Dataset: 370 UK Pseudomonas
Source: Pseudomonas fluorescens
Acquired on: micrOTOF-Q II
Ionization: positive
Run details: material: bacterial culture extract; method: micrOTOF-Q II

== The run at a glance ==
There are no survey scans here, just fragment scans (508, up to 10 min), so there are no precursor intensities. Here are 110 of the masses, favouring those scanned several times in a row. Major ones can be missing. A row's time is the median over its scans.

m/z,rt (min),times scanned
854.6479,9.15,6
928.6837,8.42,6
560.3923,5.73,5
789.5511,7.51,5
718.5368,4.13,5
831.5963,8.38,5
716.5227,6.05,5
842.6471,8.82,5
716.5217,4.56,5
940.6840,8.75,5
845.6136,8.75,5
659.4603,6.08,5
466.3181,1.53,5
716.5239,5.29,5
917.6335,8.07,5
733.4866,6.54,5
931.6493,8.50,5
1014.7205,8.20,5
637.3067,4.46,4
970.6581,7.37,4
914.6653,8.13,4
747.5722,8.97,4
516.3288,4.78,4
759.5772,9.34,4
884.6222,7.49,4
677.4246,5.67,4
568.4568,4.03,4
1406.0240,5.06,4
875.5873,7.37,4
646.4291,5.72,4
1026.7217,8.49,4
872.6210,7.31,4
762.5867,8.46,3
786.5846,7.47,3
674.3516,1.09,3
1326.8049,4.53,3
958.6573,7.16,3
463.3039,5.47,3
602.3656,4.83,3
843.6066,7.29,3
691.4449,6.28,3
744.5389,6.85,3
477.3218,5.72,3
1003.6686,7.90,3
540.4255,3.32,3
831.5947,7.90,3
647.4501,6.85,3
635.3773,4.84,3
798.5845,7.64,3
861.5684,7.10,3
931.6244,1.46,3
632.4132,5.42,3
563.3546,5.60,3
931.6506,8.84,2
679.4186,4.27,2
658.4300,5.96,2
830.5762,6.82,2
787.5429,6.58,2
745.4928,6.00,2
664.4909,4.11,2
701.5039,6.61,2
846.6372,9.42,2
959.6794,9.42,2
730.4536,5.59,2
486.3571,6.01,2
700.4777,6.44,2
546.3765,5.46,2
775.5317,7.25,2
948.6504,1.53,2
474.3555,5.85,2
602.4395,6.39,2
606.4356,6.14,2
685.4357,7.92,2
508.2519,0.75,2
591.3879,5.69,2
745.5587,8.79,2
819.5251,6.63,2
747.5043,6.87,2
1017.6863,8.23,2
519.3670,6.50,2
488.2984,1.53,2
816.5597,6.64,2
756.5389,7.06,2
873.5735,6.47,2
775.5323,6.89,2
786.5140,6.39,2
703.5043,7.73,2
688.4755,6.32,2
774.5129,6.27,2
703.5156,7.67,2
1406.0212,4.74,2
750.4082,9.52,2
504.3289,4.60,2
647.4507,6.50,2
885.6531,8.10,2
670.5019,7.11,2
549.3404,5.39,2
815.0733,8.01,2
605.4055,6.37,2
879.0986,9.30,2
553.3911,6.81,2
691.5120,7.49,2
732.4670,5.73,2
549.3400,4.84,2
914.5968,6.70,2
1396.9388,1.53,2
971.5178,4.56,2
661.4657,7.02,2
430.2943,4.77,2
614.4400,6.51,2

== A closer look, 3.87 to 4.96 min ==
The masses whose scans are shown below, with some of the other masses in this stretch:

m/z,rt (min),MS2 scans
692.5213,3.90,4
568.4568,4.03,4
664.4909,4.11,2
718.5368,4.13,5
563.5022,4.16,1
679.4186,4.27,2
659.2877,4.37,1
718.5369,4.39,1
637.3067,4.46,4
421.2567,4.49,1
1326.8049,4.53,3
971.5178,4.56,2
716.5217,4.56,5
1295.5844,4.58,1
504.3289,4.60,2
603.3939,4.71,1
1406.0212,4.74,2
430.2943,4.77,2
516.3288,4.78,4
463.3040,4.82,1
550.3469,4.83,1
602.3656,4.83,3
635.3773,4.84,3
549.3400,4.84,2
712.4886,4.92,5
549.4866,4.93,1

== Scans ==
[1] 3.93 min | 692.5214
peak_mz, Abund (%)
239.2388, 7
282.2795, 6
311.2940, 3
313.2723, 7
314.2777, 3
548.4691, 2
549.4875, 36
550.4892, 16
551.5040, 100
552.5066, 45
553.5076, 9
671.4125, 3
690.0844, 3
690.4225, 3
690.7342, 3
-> Fragments are those of a phosphatidylethanolamine. Mass fits PE 32:0, C37H74NO8P, as [M+H]+.
Peak assignments:
239.2388 C16H31O+
282.2795 C18H36NO+
313.2723 C19H37O3+
549.4875 C35H65O4+
551.5040 C35H67O4+

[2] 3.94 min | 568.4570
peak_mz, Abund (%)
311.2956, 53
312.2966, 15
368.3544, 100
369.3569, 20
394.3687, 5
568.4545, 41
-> C33H62NO6+; most likely C33H61NO6 as [M+H]+. No structure assigned. (p = 0.84).
Peak assignments:
311.2956 C20H39O2+
368.3544 C23H46NO2+
394.3687 C25H48NO2+
568.4545 C33H62NO6+ (precursor)
Ranked candidates for C33H61NO6 [M+H]+:
CCCCCCCCCCCCCCCCCC(=O)OCCN1C(C)(C)CC(OC(=O)CCC(=O)O)CC1(C)C (in silico), p=0.21
not listed, p=0.79

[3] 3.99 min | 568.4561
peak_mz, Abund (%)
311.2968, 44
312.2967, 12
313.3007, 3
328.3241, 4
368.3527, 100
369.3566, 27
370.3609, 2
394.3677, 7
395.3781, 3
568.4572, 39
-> C33H62NO6+; most likely C33H61NO6 as [M+H]+. No structure assigned. (p = 0.84).
Peak assignments:
311.2968 C20H39O2+
368.3527 C23H46NO2+
394.3677 C25H48NO2+
568.4572 C33H62NO6+ (precursor)
Ranked candidates for C33H61NO6 [M+H]+:
CCCCCCCCCCCCCCCCCC(=O)OCCN1C(C)(C)CC(OC(=O)CCC(=O)O)CC1(C)C (in silico), p=0.21
not listed, p=0.79

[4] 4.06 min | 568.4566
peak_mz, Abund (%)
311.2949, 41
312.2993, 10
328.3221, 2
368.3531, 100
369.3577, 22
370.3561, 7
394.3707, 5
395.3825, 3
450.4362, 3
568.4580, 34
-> C33H62NO6+; most likely C33H61NO6 as [M+H]+. No structure assigned. (p = 0.84).
Peak assignments:
311.2949 C20H39O2+
368.3531 C23H46NO2+
394.3707 C25H48NO2+
568.4580 C33H62NO6+ (precursor)
Ranked candidates for C33H61NO6 [M+H]+:
CCCCCCCCCCCCCCCCCC(=O)OCCN1C(C)(C)CC(OC(=O)CCC(=O)O)CC1(C)C (in silico), p=0.21
not listed, p=0.79

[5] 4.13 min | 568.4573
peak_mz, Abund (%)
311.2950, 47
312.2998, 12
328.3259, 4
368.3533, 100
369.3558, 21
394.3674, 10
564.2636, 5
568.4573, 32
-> C33H62NO6+; most likely C33H61NO6 as [M+H]+. No structure assigned. (p = 0.84).
Peak assignments:
311.2950 C20H39O2+
368.3533 C23H46NO2+
394.3674 C25H48NO2+
568.4573 C33H62NO6+ (precursor)
Ranked candidates for C33H61NO6 [M+H]+:
CCCCCCCCCCCCCCCCCC(=O)OCCN1C(C)(C)CC(OC(=O)CCC(=O)O)CC1(C)C (in silico), p=0.21
not listed, p=0.79

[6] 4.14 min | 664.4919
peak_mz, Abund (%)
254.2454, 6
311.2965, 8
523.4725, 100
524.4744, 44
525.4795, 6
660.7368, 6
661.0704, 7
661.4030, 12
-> Fragments are those of a phosphatidylethanolamine. Mass fits PE 30:0, C35H70NO8P, as [M+H]+.
Peak assignments:
254.2454 C16H32NO+
311.2965 C20H39O2+
523.4725 C33H63O4+

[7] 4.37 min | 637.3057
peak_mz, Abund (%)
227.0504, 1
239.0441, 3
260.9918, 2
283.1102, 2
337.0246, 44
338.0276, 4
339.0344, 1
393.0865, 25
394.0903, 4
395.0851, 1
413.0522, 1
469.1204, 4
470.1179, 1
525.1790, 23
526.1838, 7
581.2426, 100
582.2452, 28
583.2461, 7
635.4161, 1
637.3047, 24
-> Ion formula probably C33H51O8P2+. (p = 0.58).
Peak assignments:
393.0865 C15H23O8P2+
469.1204 C21H27O8P2+
525.1790 C25H35O8P2+
581.2426 C29H43O8P2+ (C4H8 lost)
637.3047 C33H51O8P2+ (precursor)
Ranked candidates for C33H50O8P2 [M+H]+:
CC(C)(C)c1ccc(OP2(=O)OCC3(CO2)COP(=O)(Oc2ccc(C(C)(C)C)cc2C(C)(C)C)OC3)c(C(C)(C)C)c1, p=0.47
not listed, p=0.53

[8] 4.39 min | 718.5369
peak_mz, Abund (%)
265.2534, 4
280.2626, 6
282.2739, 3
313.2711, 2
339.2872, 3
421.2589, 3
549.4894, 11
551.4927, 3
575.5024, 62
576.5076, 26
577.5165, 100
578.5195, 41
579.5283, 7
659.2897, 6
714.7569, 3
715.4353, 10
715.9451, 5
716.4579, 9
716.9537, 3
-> Lipid: PE 34:1 (C39H76NO8P, [M+H]+).
Peak assignments:
280.2626 C18H34NO+
549.4894 C35H65O4+
575.5024 C37H67O4+
577.5165 C37H69O4+

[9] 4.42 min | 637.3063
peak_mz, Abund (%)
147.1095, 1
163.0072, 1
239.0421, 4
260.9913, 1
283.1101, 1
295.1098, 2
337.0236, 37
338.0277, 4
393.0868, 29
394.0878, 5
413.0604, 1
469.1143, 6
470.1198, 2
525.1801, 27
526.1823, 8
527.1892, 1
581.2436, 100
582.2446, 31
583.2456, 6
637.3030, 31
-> Ion formula probably C33H51O8P2+. (p = 0.58).
Peak assignments:
393.0868 C15H23O8P2+
469.1143 C21H27O8P2+
525.1801 C25H35O8P2+
581.2436 C29H43O8P2+ (C4H8 lost)
637.3030 C33H51O8P2+ (precursor)
Ranked candidates for C33H50O8P2 [M+H]+:
CC(C)(C)c1ccc(OP2(=O)OCC3(CO2)COP(=O)(Oc2ccc(C(C)(C)C)cc2C(C)(C)C)OC3)c(C(C)(C)C)c1, p=0.47
not listed, p=0.53

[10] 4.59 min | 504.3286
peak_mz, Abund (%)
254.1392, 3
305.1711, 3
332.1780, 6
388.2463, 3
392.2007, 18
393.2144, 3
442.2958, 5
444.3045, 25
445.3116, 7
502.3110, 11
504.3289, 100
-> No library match. Ranked ion formulas (unconfirmed): C24H46N3O8+, score 0.11. Mass differences fit C2H4O2 to 444.3045.

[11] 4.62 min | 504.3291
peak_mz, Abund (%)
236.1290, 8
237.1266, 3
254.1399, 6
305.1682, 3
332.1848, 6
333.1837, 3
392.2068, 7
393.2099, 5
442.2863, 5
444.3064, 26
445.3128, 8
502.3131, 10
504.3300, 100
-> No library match. Ranked ion formulas (unconfirmed): C24H46N3O8+, score 0.10. Mass differences fit C2H4O2 to 444.3064.

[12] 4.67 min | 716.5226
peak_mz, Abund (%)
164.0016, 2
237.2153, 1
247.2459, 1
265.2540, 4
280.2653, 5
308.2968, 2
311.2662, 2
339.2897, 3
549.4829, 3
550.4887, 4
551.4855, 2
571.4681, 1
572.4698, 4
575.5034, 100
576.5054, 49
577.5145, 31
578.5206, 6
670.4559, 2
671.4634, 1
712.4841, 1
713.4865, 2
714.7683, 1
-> Fragments are those of a phosphatidylethanolamine. Mass fits PE 34:2, C39H74NO8P, as [M+H]+.
Peak assignments:
265.2540 C18H33O+
280.2653 C18H34NO+
575.5034 C37H67O4+

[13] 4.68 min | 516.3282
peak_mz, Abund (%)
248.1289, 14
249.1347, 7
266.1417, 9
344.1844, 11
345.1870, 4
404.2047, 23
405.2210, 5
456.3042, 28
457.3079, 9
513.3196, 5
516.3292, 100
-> C28H47NNaO6+; most likely C28H47NO6 as [M+Na]+. No structure assigned. A better scan would help confirm this. (p = 0.83).
Peak assignments:
248.1289 C14H18NO3+
249.1347 C11H21O6+
344.1844 C18H27NNaO4+
404.2047 C20H31NNaO6+
405.2210 C21H34NaO6+
456.3042 C26H43NNaO4+ (C2H4O2 lost)
516.3292 C28H47NNaO6+ (precursor)

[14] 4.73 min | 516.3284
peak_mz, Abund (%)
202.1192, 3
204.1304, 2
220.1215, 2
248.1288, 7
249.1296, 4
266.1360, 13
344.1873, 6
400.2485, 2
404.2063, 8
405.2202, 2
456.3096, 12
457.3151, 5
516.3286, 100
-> C28H47NNaO6+; most likely C28H47NO6 as [M+Na]+. No structure assigned. (p = 0.87).
Peak assignments:
202.1192 C11H17NNaO+
248.1288 C14H18NO3+
249.1296 C18H17O+
400.2485 C22H35NNaO4+
404.2063 C20H31NNaO6+
456.3096 C26H43NNaO4+ (C2H4O2 lost)
516.3286 C28H47NNaO6+ (precursor)

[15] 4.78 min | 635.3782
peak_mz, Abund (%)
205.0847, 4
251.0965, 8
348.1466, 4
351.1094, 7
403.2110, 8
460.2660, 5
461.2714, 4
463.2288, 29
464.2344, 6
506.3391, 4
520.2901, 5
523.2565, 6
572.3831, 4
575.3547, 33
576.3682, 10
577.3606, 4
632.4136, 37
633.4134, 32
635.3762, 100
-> C33H56NaO10+; most likely C33H56O10 as [M+Na]+. No structure assigned. (p = 0.80).
Peak assignments:
403.2110 C21H32NaO6+
463.2288 C23H36NaO8+
523.2565 C25H40NaO10+
575.3547 C31H52NaO8+ (C2H4O2 lost)
635.3762 C33H56NaO10+ (precursor)

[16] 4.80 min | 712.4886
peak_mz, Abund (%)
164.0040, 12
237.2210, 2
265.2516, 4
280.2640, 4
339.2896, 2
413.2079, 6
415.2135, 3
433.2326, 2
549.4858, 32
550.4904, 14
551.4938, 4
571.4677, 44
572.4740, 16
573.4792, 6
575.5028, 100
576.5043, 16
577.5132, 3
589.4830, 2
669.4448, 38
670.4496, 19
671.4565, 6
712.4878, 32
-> C37H72NNaO8P+; most likely C37H72NO8P as [M+Na]+. No structure assigned. (p = 0.91). Likely class: Glycerophospholipids.
Peak assignments:
413.2079 C19H35NaO6P+
571.4677 C35H64NaO4+
575.5028 C35H68NaO4+
669.4448 C35H67NaO8P+ (C2H5N lost)
671.4565 C35H69NaO8P+ (C2H3N lost)
712.4878 C37H72NNaO8P+ (precursor)

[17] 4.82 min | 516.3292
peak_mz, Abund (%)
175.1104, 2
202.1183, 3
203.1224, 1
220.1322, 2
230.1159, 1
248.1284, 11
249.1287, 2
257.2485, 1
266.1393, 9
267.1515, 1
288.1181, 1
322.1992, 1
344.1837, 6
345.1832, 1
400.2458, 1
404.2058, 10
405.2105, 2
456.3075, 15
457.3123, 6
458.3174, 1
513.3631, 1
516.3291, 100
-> C28H47NNaO6+; most likely C28H47NO6 as [M+Na]+. No structure assigned. (p = 0.90).
Peak assignments:
202.1183 C11H17NNaO+
249.1287 C18H17O+
257.2485 C16H33O2+
266.1393 C14H20NO4+
288.1181 C14H19NNaO4+
344.1837 C18H27NNaO4+
400.2458 C22H35NNaO4+
404.2058 C20H31NNaO6+
456.3075 C26H43NNaO4+ (C2H4O2 lost)
516.3291 C28H47NNaO6+ (precursor)

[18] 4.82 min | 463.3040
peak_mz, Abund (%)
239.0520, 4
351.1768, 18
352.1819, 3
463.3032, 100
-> Ion formula probably C25H44NaO6+. (p = 0.71).
Peak assignments:
239.0520 C9H12NaO6+
351.1768 C17H28NaO6+
463.3032 C25H44NaO6+ (precursor)

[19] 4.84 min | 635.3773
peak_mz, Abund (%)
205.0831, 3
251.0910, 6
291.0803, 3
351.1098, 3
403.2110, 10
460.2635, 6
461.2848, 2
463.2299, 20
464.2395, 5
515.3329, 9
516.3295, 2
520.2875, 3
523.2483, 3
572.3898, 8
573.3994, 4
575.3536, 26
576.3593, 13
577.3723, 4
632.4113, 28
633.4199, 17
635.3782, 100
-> C33H56NaO10+; most likely C33H56O10 as [M+Na]+. No structure assigned. (p = 0.81).
Peak assignments:
205.0831 C10H14NaO3+
403.2110 C21H32NaO6+
463.2299 C23H36NaO8+
523.2483 C25H40NaO10+
575.3536 C31H52NaO8+ (C2H4O2 lost)
635.3782 C33H56NaO10+ (precursor)

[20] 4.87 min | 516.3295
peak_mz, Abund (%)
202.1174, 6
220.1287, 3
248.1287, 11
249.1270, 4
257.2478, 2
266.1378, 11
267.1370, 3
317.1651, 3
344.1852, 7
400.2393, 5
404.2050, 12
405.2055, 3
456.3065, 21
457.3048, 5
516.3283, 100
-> C28H47NNaO6+; most likely C28H47NO6 as [M+Na]+. No structure assigned. (p = 0.89).
Peak assignments:
220.1287 C11H19NNaO2+
248.1287 C14H18NO3+
257.2478 C16H33O2+
344.1852 C18H27NNaO4+
404.2050 C20H31NNaO6+
456.3065 C26H43NNaO4+ (C2H4O2 lost)
516.3283 C28H47NNaO6+ (precursor)

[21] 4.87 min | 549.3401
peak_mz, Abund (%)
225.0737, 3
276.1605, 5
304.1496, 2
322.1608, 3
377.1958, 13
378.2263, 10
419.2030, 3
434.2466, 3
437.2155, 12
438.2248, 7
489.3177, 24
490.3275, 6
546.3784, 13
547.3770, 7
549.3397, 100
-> Ion formula probably C29H50NaO8+. (p = 0.51).
Peak assignments:
377.1958 C19H30NaO6+
419.2030 C21H32NaO7+
437.2155 C21H34NaO8+
489.3177 C27H46NaO6+ (C2H4O2 lost)
549.3397 C29H50NaO8+ (precursor)

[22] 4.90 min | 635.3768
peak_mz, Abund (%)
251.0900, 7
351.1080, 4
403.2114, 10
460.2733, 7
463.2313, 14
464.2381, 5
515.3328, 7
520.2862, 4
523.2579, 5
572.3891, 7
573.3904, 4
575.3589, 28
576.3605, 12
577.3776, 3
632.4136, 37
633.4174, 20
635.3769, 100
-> C33H56NaO10+; most likely C33H56O10 as [M+Na]+. No structure assigned. (p = 0.80).
Peak assignments:
351.1080 C15H20NaO8+
403.2114 C21H32NaO6+
463.2313 C23H36NaO8+
577.3776 C33H53O8+
635.3769 C33H56NaO10+ (precursor)

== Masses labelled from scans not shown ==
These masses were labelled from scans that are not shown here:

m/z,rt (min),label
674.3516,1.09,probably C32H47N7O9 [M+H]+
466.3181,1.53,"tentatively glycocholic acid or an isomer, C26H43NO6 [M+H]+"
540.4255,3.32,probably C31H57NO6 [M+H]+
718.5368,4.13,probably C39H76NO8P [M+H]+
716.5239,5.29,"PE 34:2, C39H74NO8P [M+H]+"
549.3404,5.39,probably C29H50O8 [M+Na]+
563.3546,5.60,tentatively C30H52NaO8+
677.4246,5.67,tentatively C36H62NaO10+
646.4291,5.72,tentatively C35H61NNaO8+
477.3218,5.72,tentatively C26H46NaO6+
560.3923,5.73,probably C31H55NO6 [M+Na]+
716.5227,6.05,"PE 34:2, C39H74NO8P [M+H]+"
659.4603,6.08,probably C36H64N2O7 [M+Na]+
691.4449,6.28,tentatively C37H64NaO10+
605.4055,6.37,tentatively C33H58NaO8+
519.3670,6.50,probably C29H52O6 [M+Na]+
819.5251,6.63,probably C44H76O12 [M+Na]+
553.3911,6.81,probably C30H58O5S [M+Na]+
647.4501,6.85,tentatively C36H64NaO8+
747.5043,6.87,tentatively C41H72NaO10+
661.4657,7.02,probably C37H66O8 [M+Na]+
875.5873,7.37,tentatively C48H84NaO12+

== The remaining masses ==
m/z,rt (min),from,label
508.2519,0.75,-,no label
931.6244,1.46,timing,probably [2M+H]+ of the molecule that gives 466.3181 (tentatively glycocholic acid or an isomer)
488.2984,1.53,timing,probably [M+Na]+ of the molecule that gives 466.3181 (tentatively glycocholic acid or an isomer)
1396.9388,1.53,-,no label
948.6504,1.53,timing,probably [2M+NH4]+ of the molecule that gives 466.3181 (tentatively glycocholic acid or an isomer)
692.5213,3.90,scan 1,"PE 32:0, C37H74NO8P [M+H]+"
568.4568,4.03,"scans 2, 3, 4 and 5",probably C33H61NO6 [M+H]+
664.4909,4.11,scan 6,"PE 30:0, C35H70NO8P [M+H]+"
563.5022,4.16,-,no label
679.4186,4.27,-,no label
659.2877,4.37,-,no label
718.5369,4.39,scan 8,"PE 34:1, C39H76NO8P [M+H]+"
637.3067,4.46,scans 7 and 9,tentatively C33H51O8P2+
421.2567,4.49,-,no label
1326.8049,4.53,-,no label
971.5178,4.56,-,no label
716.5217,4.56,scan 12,"PE 34:2, C39H74NO8P [M+H]+"
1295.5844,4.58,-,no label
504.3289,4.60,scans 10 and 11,no label
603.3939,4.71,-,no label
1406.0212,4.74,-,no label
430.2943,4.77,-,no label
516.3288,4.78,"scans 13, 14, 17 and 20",probably C28H47NO6 [M+Na]+
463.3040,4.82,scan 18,tentatively C25H44NaO6+
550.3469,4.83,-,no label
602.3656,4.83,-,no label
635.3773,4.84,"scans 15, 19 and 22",probably C33H56O10 [M+Na]+
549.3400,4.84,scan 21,tentatively C29H50NaO8+
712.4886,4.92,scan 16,probably C37H72NO8P [M+Na]+
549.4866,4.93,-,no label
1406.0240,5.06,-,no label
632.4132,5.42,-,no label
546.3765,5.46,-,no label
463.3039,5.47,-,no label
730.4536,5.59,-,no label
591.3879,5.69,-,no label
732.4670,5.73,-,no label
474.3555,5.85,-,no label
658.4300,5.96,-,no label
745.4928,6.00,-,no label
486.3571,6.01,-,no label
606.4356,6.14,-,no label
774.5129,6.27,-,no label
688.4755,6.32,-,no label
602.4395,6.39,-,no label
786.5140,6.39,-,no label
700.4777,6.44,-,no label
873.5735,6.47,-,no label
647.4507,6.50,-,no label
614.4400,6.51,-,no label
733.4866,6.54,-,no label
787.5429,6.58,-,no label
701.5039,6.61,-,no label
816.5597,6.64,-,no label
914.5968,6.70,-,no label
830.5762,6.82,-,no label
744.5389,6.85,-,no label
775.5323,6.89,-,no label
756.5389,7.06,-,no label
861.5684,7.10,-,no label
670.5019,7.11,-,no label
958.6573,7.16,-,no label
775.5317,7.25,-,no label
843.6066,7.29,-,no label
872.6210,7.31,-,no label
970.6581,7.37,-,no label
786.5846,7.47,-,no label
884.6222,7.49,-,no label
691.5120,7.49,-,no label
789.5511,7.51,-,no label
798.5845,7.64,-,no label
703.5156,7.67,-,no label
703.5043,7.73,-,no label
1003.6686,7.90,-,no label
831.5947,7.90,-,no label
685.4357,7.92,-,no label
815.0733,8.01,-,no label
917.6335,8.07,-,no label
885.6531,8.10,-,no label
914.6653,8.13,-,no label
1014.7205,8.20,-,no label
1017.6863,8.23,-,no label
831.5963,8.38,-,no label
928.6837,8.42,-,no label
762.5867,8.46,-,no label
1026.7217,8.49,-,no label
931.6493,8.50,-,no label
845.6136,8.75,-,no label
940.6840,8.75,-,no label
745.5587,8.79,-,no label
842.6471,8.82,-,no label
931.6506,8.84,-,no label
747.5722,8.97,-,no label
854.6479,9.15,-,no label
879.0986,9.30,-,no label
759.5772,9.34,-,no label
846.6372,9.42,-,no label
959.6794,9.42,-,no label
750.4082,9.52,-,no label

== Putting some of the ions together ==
- At 1.53 min, 4 masses probably come from one molecule, tentatively glycocholic acid or an isomer (C26H43NO6): 466.3181 [M+H]+, 488.2984 [M+Na]+, 931.6244 [2M+H]+ and 948.6504 [2M+NH4]+.